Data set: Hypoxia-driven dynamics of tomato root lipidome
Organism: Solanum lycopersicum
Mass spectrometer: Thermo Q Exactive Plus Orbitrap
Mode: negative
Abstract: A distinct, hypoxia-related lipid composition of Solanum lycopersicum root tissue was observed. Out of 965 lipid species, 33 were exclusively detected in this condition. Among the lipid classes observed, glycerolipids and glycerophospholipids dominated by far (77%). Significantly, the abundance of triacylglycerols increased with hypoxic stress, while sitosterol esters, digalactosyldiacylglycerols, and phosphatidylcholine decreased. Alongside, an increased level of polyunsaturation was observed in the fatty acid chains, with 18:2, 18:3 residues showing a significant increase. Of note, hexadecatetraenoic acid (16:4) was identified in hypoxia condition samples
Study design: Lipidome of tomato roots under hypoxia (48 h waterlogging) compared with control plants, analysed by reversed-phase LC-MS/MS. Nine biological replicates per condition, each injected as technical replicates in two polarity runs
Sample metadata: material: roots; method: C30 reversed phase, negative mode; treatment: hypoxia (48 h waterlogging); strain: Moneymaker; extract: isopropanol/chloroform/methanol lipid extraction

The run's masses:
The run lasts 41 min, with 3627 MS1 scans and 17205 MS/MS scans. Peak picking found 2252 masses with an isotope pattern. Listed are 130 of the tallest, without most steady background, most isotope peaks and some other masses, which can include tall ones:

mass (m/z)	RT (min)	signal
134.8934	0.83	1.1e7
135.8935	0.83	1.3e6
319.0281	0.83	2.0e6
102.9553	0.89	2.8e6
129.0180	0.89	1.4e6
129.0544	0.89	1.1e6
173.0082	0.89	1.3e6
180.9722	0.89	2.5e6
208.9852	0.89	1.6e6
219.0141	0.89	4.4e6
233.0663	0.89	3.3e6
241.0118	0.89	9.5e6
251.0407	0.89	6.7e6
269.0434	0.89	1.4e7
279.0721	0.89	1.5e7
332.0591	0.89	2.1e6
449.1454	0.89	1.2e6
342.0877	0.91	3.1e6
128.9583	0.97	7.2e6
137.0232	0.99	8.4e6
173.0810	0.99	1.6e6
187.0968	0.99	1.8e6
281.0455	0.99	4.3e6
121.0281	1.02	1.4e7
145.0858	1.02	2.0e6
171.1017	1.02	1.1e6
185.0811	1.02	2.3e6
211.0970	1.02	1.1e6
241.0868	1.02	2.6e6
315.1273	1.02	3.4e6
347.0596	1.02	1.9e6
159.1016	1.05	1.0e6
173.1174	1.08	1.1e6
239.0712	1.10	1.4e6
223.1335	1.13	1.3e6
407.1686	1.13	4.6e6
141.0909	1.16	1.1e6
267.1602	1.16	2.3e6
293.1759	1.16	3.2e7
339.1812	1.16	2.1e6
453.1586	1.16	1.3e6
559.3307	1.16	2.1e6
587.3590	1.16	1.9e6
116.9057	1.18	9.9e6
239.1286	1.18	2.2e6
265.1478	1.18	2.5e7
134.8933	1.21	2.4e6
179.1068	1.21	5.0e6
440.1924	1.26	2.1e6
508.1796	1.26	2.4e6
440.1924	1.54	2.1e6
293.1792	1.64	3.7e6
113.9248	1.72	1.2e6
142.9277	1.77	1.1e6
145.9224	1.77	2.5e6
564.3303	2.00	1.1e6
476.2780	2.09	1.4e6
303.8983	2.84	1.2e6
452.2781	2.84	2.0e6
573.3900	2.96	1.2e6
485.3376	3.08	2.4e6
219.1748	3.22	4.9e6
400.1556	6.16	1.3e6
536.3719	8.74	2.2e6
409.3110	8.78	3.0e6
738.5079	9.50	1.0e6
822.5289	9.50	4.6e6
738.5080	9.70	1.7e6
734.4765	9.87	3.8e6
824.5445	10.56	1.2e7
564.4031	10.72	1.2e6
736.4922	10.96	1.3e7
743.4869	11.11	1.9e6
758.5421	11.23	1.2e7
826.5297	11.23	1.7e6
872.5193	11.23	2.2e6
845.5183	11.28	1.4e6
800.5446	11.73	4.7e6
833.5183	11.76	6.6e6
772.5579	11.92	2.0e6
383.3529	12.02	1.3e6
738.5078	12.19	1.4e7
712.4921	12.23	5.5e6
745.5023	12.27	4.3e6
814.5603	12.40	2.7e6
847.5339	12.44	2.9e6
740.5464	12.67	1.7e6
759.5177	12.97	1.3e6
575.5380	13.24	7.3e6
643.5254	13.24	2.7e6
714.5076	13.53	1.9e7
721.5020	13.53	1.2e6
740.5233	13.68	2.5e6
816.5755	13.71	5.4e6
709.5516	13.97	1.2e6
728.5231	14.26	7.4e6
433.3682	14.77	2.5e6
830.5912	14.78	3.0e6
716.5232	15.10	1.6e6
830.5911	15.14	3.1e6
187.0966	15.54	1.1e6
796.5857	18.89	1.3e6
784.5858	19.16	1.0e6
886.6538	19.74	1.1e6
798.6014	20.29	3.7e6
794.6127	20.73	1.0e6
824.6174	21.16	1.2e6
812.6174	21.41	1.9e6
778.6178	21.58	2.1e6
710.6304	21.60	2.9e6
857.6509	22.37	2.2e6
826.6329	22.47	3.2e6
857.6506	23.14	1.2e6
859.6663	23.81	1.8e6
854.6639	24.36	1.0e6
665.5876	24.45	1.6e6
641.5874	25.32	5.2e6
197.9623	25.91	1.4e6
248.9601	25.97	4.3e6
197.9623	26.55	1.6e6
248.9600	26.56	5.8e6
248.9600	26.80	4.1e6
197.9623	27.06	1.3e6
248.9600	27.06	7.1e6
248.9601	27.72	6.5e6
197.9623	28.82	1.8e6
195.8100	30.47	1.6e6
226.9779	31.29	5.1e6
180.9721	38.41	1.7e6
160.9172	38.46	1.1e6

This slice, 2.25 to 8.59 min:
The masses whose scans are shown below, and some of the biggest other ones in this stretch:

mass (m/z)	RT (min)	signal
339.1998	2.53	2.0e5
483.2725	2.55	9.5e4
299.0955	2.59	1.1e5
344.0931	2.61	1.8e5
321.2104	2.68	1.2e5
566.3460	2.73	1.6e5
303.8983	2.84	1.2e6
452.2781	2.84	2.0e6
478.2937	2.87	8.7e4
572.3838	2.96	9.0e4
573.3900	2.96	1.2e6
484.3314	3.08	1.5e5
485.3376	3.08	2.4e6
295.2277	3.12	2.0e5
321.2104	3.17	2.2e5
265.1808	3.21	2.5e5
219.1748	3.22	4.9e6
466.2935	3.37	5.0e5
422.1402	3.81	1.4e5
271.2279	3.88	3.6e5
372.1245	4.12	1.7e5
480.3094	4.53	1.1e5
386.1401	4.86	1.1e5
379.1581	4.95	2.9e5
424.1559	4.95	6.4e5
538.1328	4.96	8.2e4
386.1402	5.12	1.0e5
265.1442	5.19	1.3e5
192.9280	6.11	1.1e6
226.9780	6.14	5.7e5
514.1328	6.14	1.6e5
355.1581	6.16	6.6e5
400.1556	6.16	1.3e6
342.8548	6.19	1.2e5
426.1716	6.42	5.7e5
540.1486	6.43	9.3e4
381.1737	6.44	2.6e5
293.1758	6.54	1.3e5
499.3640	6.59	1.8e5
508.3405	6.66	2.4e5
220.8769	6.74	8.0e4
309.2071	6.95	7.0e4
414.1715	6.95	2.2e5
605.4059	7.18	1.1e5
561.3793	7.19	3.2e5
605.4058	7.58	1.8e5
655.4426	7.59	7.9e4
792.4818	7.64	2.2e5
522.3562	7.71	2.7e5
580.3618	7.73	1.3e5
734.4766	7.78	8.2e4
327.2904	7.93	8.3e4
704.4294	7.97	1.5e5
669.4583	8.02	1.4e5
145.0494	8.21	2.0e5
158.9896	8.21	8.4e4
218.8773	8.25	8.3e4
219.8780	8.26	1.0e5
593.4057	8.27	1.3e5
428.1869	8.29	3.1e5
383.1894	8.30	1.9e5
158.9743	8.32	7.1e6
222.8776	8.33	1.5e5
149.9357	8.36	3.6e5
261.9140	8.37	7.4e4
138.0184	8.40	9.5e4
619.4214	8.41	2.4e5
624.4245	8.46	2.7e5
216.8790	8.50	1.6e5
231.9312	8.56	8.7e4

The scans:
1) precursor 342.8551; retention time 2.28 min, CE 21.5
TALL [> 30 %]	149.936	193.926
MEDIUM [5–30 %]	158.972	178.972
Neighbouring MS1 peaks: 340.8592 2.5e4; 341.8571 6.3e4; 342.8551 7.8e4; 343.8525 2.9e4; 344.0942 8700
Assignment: Reads as inorganic or metal-containing ion. This scan alone may not settle the call.

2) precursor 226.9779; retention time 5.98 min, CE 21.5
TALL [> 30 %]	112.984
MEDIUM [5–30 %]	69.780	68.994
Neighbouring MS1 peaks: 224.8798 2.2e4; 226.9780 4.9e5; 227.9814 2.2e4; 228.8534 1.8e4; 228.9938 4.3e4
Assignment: Reads as inorganic or metal-containing ion. This scan alone may not settle the call.

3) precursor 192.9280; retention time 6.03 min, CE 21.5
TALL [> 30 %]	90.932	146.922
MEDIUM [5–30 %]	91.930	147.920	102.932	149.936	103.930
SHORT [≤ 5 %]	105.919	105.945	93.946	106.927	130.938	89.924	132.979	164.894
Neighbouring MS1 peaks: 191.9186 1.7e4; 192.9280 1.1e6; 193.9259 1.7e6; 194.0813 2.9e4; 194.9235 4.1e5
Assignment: Reads as inorganic or metal-containing ion.

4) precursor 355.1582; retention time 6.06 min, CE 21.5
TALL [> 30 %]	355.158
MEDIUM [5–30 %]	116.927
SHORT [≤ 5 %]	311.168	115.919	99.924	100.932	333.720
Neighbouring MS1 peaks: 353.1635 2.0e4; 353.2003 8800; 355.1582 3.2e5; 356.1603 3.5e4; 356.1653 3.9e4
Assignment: Probably not a sample metabolite as such: iron adduct ion, FeC17H31O4-.

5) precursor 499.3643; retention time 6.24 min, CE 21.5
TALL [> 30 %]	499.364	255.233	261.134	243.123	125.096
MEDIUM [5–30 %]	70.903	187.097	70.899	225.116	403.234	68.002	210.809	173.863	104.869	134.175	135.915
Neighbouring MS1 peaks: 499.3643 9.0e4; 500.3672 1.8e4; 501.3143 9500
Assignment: Tentative formulas, best first: C28H51O7- 0.72; C22H52N4O6P- 0.27. Under C28H51O7-: fragments: 261.134 C12H21O6-, 255.233 C16H31O2-, 243.123 C12H19O5-, 187.097 C9H15O4-. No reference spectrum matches.

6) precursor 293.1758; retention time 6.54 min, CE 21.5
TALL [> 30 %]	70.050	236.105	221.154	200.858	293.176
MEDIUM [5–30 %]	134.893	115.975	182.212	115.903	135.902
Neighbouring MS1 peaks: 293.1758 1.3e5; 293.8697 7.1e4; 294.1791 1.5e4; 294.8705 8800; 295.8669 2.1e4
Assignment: Likely formula C17H26O4 ([M-H]-, ion C17H25O4-).

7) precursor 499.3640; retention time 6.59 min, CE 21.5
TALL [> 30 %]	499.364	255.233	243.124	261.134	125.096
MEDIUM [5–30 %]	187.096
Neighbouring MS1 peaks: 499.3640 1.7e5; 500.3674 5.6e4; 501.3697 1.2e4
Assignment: The ion is C28H51O7-. Likely class: Glycerolipids.
Fragment ions: 499.364: C28H51O7- precursor | 261.134: C12H21O6- | 255.233: C16H31O2- | 243.124: C12H19O5- | 187.096: C9H15O4-

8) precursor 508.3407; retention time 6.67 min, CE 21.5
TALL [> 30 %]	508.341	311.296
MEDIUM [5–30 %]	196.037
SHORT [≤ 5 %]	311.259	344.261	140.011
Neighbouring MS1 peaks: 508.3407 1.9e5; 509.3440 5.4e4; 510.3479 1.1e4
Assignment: lysophosphatidylethanolamine; LPE 20:0; C25H52NO7P; [M-H]-.
Fragment ions: 508.341: C25H51NO7P- precursor | 311.296: C20H39O2- | 311.259: C19H35O3- | 196.037: C5H11NO5P-

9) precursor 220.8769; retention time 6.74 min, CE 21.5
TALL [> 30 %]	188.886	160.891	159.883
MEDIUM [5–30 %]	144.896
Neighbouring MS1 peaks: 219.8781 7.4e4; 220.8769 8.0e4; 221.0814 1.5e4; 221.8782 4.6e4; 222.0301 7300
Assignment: Reads as inorganic or metal-containing ion.

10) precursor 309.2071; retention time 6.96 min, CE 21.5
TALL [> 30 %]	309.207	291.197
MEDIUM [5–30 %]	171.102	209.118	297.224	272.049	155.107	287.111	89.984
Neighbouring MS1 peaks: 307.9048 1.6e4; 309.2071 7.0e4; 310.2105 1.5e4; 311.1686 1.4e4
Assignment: Likely formula C18H30O4 ([M-H]-, ion C18H29O4-).
Fragment ions: 309.207: C18H29O4- precursor | 291.197: C18H27O3- | 209.118: C12H17O3- | 171.102: C9H15O3- | 155.107: C9H15O2-

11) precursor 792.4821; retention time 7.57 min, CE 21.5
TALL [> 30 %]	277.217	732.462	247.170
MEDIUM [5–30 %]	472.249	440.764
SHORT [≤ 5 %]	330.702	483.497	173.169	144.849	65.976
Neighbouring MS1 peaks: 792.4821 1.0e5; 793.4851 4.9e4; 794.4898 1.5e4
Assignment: Level 3: PC 16:4_18:3 | C42H70NO8P | [M+HCOO]-. Chain lengths come from the fragments; sn-positions and double-bond positions are open.
Fragment ions: 732.462: C41H67NO8P- | 277.217: C18H29O2- | 247.170: C16H23O2-

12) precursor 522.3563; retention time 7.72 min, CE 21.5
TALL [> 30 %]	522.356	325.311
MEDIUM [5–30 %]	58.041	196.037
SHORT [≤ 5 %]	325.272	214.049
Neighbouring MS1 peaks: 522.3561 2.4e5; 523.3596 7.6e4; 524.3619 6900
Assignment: Lipid: LPE 21:0 (C26H54NO7P, [M-H]-). Branching and the place of the chain on the backbone are not determined.
Fragment ions: 522.356: C26H53NO7P- precursor | 325.311: C21H41O2-

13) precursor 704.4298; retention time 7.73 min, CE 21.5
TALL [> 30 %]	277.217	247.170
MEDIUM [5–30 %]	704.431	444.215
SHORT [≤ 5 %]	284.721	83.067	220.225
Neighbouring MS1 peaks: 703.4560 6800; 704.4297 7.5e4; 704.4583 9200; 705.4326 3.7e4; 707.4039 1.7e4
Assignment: [M-H]- of PE 34:7, C39H64NO8P.
Fragment ions: 704.431: C39H63NO8P- precursor | 444.215: C21H35NO7P- | 277.217: C18H29O2- | 247.170: C16H23O2-

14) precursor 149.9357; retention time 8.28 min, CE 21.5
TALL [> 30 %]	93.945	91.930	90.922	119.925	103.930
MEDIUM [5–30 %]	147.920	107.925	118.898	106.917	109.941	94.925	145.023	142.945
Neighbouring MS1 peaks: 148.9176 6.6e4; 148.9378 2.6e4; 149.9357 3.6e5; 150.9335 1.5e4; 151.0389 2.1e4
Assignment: Reads as inorganic or metal-containing ion.

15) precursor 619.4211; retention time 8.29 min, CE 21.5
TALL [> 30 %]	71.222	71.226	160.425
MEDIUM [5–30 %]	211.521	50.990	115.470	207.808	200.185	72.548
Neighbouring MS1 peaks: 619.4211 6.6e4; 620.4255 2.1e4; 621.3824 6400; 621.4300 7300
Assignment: Best ion formula, uncertain: C36H59O8-. Some main peaks are unassigned, so the spectrum may be mixed.

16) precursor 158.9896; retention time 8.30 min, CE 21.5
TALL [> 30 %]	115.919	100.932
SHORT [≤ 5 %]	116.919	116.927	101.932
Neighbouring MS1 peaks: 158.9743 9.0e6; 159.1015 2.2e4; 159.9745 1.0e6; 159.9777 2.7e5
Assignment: Reads as inorganic or metal-containing ion. The spectrum may be mixed.

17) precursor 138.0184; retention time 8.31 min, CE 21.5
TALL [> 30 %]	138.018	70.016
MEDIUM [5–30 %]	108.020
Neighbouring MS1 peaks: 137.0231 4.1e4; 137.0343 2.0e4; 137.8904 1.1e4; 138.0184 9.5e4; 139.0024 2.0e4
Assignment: Reads as inorganic or metal-containing ion. This scan alone may not settle the call.

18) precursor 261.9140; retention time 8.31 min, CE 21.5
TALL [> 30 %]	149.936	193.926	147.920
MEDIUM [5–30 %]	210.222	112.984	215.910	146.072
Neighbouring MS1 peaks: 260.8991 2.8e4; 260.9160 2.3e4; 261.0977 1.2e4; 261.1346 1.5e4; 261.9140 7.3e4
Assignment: Reads as inorganic or metal-containing ion.

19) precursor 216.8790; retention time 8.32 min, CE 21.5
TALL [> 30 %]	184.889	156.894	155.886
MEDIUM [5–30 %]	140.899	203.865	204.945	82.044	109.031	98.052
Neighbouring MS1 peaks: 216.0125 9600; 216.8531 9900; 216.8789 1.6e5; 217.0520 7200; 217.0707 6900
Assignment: Reads as inorganic or metal-containing ion.

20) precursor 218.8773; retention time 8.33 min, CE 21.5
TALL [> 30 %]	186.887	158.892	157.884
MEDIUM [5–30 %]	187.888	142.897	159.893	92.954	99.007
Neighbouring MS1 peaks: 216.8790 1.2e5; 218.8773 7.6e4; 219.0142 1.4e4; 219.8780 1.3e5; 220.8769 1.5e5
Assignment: Reads as inorganic or metal-containing ion.

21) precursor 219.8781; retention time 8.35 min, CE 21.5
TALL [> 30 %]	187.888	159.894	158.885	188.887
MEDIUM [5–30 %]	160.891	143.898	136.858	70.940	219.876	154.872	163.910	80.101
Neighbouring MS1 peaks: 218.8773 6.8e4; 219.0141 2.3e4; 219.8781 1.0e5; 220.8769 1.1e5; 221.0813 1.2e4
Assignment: Reads as inorganic or metal-containing ion.

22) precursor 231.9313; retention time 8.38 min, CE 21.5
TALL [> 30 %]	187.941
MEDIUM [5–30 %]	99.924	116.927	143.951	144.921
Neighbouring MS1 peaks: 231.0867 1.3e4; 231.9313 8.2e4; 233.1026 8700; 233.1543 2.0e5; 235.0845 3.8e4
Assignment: Reads as inorganic or metal-containing ion.

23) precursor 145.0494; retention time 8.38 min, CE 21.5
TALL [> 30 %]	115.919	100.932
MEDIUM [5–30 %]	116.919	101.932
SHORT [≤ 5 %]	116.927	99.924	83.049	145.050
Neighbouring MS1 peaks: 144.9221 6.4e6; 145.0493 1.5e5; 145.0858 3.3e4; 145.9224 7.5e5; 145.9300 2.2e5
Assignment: Reads as inorganic or metal-containing ion. The spectrum may be mixed.

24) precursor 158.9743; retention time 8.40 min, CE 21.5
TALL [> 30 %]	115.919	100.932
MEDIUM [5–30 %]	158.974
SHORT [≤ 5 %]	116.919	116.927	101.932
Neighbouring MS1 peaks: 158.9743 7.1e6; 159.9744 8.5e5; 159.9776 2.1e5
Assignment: Reads as inorganic or metal-containing ion.

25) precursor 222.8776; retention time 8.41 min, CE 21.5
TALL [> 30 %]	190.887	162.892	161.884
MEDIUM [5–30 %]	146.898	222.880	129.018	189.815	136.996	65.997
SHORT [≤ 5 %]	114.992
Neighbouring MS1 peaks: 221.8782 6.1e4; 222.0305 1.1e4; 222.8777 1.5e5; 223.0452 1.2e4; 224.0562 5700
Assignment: Reads as inorganic or metal-containing ion.

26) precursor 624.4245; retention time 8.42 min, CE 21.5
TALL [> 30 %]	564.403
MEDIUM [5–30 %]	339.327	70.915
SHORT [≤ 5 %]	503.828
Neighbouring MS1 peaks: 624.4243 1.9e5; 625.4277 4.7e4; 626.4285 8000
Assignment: Fragments are those of a lysophosphatidylcholine. Mass fits LPC 22:0, C30H62NO7P, as [M+HCOO]-. Branching and the place of the chain on the backbone are not determined.
Fragment ions: 564.403: C29H59NO7P- | 339.327: C22H43O2-

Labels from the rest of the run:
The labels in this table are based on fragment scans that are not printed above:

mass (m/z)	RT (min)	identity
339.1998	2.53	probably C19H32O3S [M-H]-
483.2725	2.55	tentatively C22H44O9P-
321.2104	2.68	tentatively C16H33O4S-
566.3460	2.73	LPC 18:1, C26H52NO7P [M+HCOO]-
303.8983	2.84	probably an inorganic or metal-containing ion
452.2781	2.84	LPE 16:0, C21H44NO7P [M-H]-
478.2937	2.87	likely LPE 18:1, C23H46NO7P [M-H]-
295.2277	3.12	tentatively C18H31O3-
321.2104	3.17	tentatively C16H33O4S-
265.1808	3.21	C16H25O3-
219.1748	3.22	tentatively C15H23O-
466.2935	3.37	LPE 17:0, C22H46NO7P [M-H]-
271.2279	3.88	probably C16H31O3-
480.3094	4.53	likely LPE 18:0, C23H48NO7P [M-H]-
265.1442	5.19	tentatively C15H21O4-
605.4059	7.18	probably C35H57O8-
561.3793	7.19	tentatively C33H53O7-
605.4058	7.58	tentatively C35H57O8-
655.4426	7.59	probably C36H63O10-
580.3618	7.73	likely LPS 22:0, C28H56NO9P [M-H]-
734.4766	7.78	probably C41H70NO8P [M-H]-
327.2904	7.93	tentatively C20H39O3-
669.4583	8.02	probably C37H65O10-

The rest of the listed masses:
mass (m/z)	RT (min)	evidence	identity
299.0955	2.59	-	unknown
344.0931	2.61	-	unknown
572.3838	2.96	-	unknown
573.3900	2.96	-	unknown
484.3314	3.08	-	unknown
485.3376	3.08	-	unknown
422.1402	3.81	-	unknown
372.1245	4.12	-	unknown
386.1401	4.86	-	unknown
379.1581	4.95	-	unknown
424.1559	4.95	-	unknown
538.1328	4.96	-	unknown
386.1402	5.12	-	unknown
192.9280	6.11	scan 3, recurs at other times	probably an inorganic or metal-containing ion (perhaps background, or a peak's tail)
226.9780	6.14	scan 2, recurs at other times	probably an inorganic or metal-containing ion (perhaps background, or a peak's tail)
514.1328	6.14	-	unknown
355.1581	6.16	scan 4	probably an iron adduct ion
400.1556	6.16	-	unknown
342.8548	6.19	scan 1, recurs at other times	probably an inorganic or metal-containing ion (perhaps background, or a peak's tail)
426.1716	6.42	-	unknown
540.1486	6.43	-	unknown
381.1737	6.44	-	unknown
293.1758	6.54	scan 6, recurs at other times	probably C17H26O4 [M-H]- (perhaps background, or a peak's tail)
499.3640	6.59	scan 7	C28H51O7-
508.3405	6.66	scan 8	LPE 20:0, C25H52NO7P [M-H]-
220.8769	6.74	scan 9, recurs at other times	probably an inorganic or metal-containing ion (perhaps background, or a peak's tail)
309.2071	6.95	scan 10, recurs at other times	probably C18H30O4 [M-H]- (perhaps background, or a peak's tail)
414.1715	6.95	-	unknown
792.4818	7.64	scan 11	PC 16:4_18:3, C42H70NO8P [M+HCOO]-
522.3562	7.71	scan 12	LPE 21:0, C26H54NO7P [M-H]-
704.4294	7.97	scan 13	PE 34:7, C39H64NO8P [M-H]-
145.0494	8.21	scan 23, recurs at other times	probably an inorganic or metal-containing ion (perhaps background, or a peak's tail)
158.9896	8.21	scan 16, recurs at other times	probably an inorganic or metal-containing ion (perhaps background, or a peak's tail)
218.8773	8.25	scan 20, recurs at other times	probably an inorganic or metal-containing ion (perhaps background, or a peak's tail)
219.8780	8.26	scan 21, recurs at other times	probably an inorganic or metal-containing ion (perhaps background, or a peak's tail)
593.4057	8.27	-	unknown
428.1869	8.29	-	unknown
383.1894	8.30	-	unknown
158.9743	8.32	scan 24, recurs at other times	probably an inorganic or metal-containing ion (perhaps background, or a peak's tail)
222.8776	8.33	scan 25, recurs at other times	probably an inorganic or metal-containing ion (perhaps background, or a peak's tail)
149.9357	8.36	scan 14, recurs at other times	probably an inorganic or metal-containing ion (perhaps background, or a peak's tail)
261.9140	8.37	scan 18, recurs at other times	probably an inorganic or metal-containing ion (perhaps background, or a peak's tail)
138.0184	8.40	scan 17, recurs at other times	probably an inorganic or metal-containing ion (perhaps background, or a peak's tail)
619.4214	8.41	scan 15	tentatively C36H59O8- (the spectrum may be mixed)
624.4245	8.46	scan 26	LPC 22:0, C30H62NO7P [M+HCOO]-
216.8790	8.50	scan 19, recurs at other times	probably an inorganic or metal-containing ion (perhaps background, or a peak's tail)
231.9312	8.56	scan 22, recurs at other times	probably an inorganic or metal-containing ion (perhaps background, or a peak's tail)